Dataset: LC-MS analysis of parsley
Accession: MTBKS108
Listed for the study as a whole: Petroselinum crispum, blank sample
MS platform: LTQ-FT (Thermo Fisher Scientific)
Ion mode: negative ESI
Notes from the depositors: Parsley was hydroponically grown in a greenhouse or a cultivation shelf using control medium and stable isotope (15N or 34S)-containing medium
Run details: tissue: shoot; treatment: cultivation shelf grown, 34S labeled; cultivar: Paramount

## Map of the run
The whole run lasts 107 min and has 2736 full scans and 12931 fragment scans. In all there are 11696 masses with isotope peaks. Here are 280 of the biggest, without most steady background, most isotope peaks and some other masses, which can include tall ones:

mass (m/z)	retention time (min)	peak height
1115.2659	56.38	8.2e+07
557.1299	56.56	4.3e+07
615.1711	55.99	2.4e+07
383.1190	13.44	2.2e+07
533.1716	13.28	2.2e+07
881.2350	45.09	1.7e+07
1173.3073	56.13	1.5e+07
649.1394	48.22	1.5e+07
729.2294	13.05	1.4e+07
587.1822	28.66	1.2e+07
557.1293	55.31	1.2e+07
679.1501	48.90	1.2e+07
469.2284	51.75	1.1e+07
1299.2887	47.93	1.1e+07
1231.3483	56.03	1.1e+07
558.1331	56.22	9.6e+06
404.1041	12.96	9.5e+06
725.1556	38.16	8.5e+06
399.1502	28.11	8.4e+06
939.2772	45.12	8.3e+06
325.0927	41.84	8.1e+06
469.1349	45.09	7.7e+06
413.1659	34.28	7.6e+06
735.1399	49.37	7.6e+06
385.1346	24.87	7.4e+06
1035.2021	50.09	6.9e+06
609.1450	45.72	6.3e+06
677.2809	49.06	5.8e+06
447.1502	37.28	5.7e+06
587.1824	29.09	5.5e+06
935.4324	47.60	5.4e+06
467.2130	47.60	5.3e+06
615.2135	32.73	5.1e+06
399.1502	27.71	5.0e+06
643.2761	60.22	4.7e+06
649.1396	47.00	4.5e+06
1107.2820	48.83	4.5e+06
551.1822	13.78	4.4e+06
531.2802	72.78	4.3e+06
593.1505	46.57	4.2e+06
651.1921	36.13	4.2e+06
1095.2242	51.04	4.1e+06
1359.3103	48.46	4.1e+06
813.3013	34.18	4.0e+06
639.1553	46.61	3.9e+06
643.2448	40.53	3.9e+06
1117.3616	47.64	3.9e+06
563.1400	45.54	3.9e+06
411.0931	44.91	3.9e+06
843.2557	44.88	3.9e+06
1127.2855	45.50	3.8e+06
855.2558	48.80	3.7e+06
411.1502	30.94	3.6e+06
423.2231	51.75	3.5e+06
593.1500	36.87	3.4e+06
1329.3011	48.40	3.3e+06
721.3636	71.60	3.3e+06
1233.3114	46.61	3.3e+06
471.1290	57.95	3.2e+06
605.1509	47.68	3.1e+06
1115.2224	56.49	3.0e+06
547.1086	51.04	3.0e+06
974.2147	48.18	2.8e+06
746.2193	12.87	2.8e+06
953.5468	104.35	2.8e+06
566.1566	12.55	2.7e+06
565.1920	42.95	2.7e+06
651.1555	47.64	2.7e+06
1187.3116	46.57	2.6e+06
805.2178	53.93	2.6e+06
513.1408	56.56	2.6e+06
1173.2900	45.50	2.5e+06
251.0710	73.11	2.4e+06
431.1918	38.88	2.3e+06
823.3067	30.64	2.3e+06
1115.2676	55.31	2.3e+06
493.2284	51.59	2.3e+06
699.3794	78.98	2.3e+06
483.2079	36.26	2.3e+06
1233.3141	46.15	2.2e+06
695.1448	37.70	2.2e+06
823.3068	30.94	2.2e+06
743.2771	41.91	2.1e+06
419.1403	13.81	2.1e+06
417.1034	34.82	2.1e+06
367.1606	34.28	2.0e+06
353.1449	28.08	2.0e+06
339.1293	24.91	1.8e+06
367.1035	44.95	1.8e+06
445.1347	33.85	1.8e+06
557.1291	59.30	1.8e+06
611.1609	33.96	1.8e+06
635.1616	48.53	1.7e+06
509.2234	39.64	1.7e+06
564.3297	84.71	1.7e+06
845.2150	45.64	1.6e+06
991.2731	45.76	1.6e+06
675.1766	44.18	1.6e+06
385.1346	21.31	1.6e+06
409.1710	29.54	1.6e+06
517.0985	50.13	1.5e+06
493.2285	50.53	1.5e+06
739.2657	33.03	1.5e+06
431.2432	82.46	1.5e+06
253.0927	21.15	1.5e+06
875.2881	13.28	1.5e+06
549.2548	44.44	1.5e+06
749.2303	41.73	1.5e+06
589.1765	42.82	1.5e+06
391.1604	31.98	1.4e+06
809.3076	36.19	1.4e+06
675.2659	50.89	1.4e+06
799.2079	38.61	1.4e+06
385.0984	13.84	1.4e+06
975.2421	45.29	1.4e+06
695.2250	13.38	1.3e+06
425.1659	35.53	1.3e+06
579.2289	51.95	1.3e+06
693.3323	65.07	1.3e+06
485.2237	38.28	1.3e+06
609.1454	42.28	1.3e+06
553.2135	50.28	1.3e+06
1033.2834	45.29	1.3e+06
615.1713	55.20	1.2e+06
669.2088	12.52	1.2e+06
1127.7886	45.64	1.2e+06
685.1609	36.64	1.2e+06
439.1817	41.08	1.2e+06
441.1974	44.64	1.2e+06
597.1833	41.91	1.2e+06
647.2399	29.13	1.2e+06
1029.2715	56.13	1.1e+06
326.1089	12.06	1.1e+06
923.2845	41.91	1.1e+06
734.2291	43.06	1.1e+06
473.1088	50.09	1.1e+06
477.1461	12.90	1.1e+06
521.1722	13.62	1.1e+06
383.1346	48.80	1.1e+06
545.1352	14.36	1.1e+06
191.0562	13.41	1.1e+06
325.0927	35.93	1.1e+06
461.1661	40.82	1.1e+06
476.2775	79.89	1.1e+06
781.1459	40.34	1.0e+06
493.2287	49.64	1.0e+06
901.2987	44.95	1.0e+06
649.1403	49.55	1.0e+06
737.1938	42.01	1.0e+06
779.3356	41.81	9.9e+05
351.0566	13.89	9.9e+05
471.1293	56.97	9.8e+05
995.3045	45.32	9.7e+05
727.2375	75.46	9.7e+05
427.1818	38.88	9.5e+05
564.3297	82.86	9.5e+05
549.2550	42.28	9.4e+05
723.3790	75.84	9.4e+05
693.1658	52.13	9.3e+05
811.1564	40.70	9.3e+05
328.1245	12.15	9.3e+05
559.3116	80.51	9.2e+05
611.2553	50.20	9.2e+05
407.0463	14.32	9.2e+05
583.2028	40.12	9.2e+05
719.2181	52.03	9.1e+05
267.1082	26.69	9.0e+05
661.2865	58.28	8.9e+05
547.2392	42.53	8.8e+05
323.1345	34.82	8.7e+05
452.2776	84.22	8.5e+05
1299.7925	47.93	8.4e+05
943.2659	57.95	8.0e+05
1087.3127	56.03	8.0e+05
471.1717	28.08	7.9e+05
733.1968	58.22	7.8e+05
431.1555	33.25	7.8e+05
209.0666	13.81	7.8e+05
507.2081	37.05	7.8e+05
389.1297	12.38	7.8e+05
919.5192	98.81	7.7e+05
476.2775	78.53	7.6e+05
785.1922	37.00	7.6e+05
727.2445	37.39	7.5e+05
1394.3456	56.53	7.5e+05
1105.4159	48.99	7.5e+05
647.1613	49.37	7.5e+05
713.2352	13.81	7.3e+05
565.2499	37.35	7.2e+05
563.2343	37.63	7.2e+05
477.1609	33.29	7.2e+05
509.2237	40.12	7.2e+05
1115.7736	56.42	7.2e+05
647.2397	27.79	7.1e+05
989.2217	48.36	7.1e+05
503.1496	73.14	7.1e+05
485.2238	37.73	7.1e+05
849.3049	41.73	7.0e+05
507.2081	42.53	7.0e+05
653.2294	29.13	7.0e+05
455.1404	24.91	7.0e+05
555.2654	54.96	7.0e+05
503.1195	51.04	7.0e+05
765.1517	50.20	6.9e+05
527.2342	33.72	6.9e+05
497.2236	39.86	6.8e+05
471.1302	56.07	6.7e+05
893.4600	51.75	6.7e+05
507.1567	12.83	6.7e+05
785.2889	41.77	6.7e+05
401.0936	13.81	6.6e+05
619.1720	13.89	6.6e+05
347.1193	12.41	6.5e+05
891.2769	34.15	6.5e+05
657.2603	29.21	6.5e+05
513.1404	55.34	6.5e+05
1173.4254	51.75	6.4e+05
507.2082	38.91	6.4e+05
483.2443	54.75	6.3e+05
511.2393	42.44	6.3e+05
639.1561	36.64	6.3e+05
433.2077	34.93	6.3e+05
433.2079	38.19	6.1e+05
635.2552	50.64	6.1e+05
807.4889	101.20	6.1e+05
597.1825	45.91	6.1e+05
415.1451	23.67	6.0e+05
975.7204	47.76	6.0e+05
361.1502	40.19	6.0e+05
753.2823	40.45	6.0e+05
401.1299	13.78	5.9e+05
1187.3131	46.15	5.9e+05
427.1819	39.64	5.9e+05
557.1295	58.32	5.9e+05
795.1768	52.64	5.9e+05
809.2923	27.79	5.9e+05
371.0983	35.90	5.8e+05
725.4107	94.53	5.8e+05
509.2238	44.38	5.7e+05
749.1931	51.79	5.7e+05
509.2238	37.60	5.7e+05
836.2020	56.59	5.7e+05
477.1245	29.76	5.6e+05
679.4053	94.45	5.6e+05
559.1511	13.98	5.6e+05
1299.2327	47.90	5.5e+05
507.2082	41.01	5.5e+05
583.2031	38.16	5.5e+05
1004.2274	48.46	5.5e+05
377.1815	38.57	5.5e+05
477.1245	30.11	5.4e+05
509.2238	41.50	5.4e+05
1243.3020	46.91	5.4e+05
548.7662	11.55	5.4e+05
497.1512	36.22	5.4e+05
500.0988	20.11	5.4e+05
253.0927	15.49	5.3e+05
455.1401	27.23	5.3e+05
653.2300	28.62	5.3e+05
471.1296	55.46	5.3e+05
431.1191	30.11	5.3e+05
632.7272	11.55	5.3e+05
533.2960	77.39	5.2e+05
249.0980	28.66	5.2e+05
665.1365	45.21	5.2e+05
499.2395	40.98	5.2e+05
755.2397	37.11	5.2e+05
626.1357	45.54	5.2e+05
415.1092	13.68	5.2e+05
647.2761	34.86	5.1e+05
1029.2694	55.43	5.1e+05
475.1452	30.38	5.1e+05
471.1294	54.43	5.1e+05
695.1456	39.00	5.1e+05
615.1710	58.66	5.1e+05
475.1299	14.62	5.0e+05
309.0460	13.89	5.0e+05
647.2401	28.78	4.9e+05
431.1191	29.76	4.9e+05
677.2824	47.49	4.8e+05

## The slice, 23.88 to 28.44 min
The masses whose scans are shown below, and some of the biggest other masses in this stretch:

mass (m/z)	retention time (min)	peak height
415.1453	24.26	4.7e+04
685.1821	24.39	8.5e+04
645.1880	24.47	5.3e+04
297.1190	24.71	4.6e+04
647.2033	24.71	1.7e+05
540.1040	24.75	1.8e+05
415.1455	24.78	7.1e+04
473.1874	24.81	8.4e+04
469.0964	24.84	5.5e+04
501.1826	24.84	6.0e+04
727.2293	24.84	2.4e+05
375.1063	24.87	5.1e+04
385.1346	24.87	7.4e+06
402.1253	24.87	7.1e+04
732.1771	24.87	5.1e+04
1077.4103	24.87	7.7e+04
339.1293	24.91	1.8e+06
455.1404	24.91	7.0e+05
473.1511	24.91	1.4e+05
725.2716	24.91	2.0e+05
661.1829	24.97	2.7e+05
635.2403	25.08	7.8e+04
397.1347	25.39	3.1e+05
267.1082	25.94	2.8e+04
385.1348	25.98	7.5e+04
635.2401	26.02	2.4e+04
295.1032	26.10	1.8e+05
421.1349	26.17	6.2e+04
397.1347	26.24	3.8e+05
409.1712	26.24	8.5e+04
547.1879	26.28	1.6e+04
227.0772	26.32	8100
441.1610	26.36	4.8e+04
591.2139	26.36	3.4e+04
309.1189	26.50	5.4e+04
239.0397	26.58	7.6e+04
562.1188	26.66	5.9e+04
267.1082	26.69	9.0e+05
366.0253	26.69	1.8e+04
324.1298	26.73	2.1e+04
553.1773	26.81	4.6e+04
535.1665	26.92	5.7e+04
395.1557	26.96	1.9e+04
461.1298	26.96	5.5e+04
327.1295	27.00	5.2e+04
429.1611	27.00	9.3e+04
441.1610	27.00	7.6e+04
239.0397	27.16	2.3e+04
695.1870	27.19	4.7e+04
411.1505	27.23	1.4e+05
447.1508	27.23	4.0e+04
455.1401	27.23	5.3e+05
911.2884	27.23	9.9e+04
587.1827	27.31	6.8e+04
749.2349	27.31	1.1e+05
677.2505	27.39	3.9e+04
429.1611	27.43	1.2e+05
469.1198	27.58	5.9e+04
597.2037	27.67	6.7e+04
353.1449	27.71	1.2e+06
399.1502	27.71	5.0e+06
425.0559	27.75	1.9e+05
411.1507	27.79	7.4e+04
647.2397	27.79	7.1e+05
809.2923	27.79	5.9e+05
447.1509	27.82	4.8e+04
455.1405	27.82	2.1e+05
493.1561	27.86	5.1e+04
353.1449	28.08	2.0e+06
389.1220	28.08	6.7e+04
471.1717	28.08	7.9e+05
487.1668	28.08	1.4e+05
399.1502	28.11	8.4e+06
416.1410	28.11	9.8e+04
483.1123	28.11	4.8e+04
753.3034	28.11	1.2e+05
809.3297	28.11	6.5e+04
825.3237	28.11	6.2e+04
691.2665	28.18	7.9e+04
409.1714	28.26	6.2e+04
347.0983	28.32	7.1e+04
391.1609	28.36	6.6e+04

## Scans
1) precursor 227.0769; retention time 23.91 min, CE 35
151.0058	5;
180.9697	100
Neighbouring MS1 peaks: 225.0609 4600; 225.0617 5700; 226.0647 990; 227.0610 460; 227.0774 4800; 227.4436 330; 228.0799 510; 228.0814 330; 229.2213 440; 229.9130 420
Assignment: Best ion formula, uncertain: C7H15O8-. This ion alone may not settle the call. Some main peaks are unassigned, so the spectrum may be mixed.

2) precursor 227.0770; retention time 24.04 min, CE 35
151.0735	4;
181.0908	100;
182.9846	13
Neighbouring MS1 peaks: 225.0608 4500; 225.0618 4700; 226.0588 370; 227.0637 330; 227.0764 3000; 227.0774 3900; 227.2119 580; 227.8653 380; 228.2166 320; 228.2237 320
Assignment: Best ion formula, uncertain: C7H15O8-. This ion alone may not settle the call. Some main peaks are unassigned, so the spectrum may be mixed. The spectrum may be mixed.

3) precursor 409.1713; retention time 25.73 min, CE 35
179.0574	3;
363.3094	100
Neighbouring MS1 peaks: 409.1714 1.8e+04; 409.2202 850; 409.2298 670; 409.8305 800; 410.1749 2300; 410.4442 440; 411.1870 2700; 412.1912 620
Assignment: Best ion formula, uncertain: C17H29O11-. Some main peaks are unassigned, so the spectrum may be mixed.

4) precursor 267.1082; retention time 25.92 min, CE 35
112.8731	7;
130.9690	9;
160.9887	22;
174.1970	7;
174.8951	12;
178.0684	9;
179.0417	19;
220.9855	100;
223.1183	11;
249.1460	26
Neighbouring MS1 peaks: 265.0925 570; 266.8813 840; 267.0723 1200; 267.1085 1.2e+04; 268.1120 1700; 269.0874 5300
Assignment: Precursor loses CO2 to 223.1183. No formula scored well. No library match.

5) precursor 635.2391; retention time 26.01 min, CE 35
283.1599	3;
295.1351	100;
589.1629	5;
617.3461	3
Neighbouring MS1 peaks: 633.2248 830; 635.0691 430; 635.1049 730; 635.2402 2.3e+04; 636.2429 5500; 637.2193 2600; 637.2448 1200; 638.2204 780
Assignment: Ranked ion formulas (unconfirmed): C37H35N2O8- 0.22; C29H39N4O10S- 0.13. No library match.

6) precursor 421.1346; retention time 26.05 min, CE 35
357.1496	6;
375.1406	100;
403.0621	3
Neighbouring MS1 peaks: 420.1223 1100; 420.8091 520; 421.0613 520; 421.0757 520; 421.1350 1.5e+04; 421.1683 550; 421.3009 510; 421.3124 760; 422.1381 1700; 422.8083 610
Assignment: Composition C17H25O12-; not identified further. A better scan would help confirm this. Some main peaks are unassigned, so the spectrum may be mixed.

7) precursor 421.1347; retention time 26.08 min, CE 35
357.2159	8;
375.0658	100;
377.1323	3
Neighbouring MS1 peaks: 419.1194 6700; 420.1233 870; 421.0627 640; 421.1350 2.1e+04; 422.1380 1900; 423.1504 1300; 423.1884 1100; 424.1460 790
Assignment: Composition C17H25O12-; not identified further. A better scan would help confirm this. Some main peaks are unassigned, so the spectrum may be mixed.

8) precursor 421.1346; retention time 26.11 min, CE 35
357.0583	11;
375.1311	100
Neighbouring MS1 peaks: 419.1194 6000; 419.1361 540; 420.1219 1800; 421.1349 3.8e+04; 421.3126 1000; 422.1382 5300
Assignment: Composition C17H25O12-; not identified further.
Assigned peaks: m/z 375.1311 C16H23O10-

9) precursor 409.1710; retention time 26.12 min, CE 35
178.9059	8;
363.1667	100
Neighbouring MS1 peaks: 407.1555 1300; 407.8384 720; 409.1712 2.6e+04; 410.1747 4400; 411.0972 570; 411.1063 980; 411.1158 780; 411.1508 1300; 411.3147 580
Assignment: Composition C17H29O11-; not identified further.
Assigned peaks: m/z 363.1667 C16H27O9-

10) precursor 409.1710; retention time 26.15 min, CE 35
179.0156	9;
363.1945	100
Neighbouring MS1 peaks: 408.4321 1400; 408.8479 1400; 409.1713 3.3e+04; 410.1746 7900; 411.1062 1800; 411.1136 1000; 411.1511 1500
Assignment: Composition C17H29O11-; not identified further. A better scan would help confirm this. Some main peaks are unassigned, so the spectrum may be mixed.

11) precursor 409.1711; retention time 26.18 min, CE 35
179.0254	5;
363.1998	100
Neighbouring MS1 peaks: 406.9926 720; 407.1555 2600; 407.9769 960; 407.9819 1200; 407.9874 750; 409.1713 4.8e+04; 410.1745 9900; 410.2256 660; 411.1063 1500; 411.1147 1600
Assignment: Composition C17H29O11-; not identified further. A better scan would help confirm this. Some main peaks are unassigned, so the spectrum may be mixed.

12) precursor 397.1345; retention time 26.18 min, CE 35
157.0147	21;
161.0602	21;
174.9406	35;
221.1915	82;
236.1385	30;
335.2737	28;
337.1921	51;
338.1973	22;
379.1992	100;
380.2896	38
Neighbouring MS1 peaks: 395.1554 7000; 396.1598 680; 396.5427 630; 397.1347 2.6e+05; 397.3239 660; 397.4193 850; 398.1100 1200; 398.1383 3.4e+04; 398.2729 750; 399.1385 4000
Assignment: No formula scored well. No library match.

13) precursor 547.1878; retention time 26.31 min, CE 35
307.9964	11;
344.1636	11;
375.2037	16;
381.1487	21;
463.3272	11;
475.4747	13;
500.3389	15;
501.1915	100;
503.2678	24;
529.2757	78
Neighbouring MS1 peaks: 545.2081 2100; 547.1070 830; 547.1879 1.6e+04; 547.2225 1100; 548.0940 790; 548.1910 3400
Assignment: Best ion formula, uncertain: C20H35O17-. Some main peaks are unassigned, so the spectrum may be mixed.

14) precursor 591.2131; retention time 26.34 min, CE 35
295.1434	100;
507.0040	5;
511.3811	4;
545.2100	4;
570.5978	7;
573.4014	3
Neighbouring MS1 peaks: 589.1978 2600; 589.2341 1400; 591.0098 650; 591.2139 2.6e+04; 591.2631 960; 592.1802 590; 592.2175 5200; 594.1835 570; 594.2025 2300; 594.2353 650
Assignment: Ranked ion formulas (unconfirmed): C33H33F2N2O4S- 0.25; C35H31N2O7- 0.11. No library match.

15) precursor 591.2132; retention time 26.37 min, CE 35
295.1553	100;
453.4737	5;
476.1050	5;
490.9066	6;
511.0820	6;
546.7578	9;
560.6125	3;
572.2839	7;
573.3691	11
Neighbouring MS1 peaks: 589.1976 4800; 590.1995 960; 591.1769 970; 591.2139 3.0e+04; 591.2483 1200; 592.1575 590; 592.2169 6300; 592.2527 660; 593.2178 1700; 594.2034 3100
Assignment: Ranked ion formulas (unconfirmed): C35H31N2O7- 0.27; C27H35N4O9S- 0.12. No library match.

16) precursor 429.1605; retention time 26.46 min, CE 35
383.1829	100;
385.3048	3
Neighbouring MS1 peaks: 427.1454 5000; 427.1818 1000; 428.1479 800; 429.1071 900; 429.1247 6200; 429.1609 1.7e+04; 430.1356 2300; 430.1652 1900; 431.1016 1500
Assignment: Ranked ion formulas (unconfirmed): C22H26FN4S2- 0.10. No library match.

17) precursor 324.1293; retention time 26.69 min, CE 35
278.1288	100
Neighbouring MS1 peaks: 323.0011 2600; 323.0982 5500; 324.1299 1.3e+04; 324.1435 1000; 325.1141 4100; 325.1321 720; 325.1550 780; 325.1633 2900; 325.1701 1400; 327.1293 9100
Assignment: Best ion formula, uncertain: C12H22NO9-. Some main peaks are unassigned, so the spectrum may be mixed.

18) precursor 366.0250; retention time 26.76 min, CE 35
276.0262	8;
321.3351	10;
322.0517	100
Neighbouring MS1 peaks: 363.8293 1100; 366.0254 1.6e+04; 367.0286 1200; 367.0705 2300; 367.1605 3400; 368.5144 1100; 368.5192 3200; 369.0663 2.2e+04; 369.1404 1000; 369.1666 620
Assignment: Ranked ion formulas (unconfirmed): C10H12N3O10S- 0.31. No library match.

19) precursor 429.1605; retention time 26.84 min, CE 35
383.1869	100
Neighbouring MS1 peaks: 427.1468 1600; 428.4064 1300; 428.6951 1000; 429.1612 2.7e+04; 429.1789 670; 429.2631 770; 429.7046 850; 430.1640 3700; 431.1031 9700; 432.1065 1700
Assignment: Ranked ion formulas (unconfirmed): C24H24F3N2S- 0.42. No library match.

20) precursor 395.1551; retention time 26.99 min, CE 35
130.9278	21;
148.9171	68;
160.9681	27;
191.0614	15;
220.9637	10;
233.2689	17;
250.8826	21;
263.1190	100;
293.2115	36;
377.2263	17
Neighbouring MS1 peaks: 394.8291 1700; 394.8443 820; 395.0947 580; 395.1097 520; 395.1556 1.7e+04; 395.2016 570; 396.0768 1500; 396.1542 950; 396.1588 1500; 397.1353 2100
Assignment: Best ion formula, uncertain: C16H27O11-. Some main peaks are unassigned, so the spectrum may be mixed.

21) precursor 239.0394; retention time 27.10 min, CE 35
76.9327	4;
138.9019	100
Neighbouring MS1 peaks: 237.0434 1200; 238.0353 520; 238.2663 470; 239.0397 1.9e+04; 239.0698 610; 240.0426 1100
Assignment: Reads as inorganic or metal-containing ion.

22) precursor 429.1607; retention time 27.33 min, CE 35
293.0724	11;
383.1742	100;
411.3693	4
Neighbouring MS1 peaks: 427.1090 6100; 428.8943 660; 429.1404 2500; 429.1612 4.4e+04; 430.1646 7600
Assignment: Ranked ion formulas (unconfirmed): C21H25N4O4S- 0.22. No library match.

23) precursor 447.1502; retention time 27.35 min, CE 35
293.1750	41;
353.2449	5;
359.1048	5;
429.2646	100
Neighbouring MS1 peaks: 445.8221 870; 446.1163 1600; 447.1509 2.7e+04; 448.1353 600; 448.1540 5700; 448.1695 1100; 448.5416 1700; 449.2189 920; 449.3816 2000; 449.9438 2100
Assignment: Best ion formula, uncertain: C19H27O12-. Some main peaks are unassigned, so the spectrum may be mixed.

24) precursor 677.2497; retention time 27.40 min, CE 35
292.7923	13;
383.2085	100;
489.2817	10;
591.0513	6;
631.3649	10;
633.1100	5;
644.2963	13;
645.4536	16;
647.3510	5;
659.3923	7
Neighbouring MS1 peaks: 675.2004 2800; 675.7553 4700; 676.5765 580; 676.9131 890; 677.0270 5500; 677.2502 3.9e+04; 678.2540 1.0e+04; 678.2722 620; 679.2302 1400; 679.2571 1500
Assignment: Ranked ion formulas (unconfirmed): C39H37N2O9- 0.09. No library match.

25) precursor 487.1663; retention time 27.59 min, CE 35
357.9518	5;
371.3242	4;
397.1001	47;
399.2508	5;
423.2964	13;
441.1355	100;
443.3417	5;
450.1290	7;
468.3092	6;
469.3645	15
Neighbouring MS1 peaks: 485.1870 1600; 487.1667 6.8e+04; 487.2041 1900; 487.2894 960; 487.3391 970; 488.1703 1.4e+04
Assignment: Ranked ion formulas (unconfirmed): C31H23N2O4- 0.34. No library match.

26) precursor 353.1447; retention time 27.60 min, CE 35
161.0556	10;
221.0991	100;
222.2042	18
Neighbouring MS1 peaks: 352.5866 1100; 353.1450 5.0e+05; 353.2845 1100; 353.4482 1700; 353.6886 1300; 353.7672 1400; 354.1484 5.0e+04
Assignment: Best ion formula, uncertain: C14H25O10-. Some main peaks are unassigned, so the spectrum may be mixed.

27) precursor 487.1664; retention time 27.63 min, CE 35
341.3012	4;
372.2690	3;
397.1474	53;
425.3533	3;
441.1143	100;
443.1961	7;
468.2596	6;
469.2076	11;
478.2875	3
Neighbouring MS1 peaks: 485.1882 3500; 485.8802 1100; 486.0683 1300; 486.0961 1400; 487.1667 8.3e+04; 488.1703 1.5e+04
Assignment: Ranked ion formulas (unconfirmed): C26H26F3N2O2S- 0.42. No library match.

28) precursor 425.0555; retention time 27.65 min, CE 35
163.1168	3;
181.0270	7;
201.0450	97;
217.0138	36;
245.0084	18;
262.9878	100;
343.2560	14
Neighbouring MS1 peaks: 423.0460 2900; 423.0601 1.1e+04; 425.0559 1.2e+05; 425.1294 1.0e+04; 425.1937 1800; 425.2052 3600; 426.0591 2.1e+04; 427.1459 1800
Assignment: Ranked ion formulas (unconfirmed): C18H19O8P2- 0.89. The first would be C18H20O8P2 as [M-H]-. Assuming C18H19O8P2-: fragment formulas: 262.9878 C8H9O6P2-, 181.0270 C5H10O5P-. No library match.

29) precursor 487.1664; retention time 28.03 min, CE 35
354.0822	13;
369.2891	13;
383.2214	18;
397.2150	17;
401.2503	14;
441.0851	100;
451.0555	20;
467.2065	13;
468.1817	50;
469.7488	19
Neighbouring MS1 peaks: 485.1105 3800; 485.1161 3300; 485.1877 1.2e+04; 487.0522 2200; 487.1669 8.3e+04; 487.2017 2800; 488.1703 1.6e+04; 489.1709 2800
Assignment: Best ion formula, uncertain: C18H31O15-. Some main peaks are unassigned, so the spectrum may be mixed.

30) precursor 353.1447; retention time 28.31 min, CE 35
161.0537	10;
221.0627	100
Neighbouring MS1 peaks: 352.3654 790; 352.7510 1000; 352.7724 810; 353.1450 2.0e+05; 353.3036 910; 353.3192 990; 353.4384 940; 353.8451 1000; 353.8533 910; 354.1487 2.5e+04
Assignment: Best ion formula, uncertain: C14H25O10-. A better scan would help confirm this. Some main peaks are unassigned, so the spectrum may be mixed.

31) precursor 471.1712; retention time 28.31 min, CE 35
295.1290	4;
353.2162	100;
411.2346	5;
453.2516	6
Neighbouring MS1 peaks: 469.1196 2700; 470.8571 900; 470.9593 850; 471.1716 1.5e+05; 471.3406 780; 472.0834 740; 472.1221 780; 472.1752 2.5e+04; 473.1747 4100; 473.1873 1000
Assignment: Ranked ion formulas (unconfirmed): C24H28FN4OS2- 0.14. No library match.

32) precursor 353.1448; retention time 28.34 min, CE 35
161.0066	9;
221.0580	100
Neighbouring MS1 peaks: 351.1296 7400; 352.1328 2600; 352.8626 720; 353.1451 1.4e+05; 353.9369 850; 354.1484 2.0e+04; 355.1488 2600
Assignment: Best ion formula, uncertain: C14H25O10-. A better scan would help confirm this. Some main peaks are unassigned, so the spectrum may be mixed.

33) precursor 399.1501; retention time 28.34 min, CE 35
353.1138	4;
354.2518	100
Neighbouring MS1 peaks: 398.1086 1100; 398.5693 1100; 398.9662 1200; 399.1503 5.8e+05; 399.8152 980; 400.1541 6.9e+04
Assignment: Comes out with scan 30, and together they fit one molecule, C14H26O10, as [M-H]- there and [M+HCOO]- here. So this ion is probably C15H27O12-.

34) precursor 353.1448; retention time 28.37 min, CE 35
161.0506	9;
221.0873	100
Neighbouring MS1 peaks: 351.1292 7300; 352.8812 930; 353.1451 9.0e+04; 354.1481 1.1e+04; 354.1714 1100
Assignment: Best ion formula, uncertain: C14H25O10-. A better scan would help confirm this.

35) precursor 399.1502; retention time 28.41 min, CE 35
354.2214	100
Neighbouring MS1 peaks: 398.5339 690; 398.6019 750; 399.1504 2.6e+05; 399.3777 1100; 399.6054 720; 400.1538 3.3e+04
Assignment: Comes out with scan 30, and together they fit one molecule, C14H26O10, as [M-H]- there and [M+HCOO]- here. So this ion is probably C15H27O12-.

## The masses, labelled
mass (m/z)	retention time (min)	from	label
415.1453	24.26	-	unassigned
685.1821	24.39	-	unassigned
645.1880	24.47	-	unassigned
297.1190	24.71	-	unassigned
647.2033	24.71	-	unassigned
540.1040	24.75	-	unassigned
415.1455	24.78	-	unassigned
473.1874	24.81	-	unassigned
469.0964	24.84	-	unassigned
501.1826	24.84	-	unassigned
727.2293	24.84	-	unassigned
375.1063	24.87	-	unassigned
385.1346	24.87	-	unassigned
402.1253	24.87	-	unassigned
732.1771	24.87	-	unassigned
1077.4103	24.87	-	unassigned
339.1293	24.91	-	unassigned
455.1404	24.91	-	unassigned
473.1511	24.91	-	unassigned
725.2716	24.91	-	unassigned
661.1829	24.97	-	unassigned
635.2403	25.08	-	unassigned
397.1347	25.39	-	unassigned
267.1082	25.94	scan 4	unassigned
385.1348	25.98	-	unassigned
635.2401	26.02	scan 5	unassigned
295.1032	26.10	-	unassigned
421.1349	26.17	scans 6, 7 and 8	probably C17H25O12- (the spectrum may be mixed)
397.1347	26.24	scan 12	unassigned
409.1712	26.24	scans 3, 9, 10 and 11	tentatively C17H29O11- (the spectrum may be mixed)
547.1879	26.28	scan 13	tentatively C20H35O17- (the spectrum may be mixed)
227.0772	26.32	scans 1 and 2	tentatively C7H15O8- (the spectrum may be mixed)
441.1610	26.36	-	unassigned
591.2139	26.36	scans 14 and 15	unassigned
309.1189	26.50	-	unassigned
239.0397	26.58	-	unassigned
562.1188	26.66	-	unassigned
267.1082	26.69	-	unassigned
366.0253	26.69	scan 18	unassigned
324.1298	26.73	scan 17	tentatively C12H22NO9- (the spectrum may be mixed)
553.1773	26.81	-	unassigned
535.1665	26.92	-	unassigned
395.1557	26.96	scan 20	tentatively C16H27O11- (the spectrum may be mixed)
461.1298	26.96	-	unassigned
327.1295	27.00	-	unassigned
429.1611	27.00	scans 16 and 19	unassigned
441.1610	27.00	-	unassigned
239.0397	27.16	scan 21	probably an inorganic or metal-containing ion
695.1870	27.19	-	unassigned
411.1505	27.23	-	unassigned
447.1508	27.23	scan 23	tentatively C19H27O12- (the spectrum may be mixed)
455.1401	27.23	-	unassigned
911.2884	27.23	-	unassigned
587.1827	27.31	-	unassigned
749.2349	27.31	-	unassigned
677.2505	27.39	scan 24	unassigned
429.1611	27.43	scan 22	unassigned
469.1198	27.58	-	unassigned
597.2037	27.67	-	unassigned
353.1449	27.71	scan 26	tentatively C14H25O10- (the spectrum may be mixed)
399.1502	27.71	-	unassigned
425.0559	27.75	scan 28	unassigned
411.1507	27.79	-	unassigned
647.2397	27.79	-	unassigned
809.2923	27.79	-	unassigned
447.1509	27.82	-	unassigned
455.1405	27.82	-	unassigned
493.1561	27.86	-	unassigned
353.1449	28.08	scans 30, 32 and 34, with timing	probably [M-H]- of the molecule that gives 399.1502 (tentatively C14H26O10)
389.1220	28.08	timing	probably [M+Cl]- of the molecule that gives 399.1502 (tentatively C14H26O10)
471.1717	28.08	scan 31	unassigned
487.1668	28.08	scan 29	tentatively C18H31O15- (the spectrum may be mixed)
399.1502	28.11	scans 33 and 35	tentatively C15H27O12- (the spectrum may be mixed), which with 353.1449, 389.1220 and 416.1410 fits [M+HCOO]- of C14H26O10
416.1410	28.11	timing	probably [M+NO3]- of the molecule that gives 399.1502 (tentatively C14H26O10)
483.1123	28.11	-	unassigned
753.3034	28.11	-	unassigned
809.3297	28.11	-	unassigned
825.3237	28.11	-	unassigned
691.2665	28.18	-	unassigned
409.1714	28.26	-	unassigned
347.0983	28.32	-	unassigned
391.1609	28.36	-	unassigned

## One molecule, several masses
- At 28.11 min, 4 masses probably come from one molecule, C14H26O10: 399.1502 [M+HCOO]-, 353.1449 [M-H]-, 389.1220 [M+Cl]- and 416.1410 [M+NO3]-.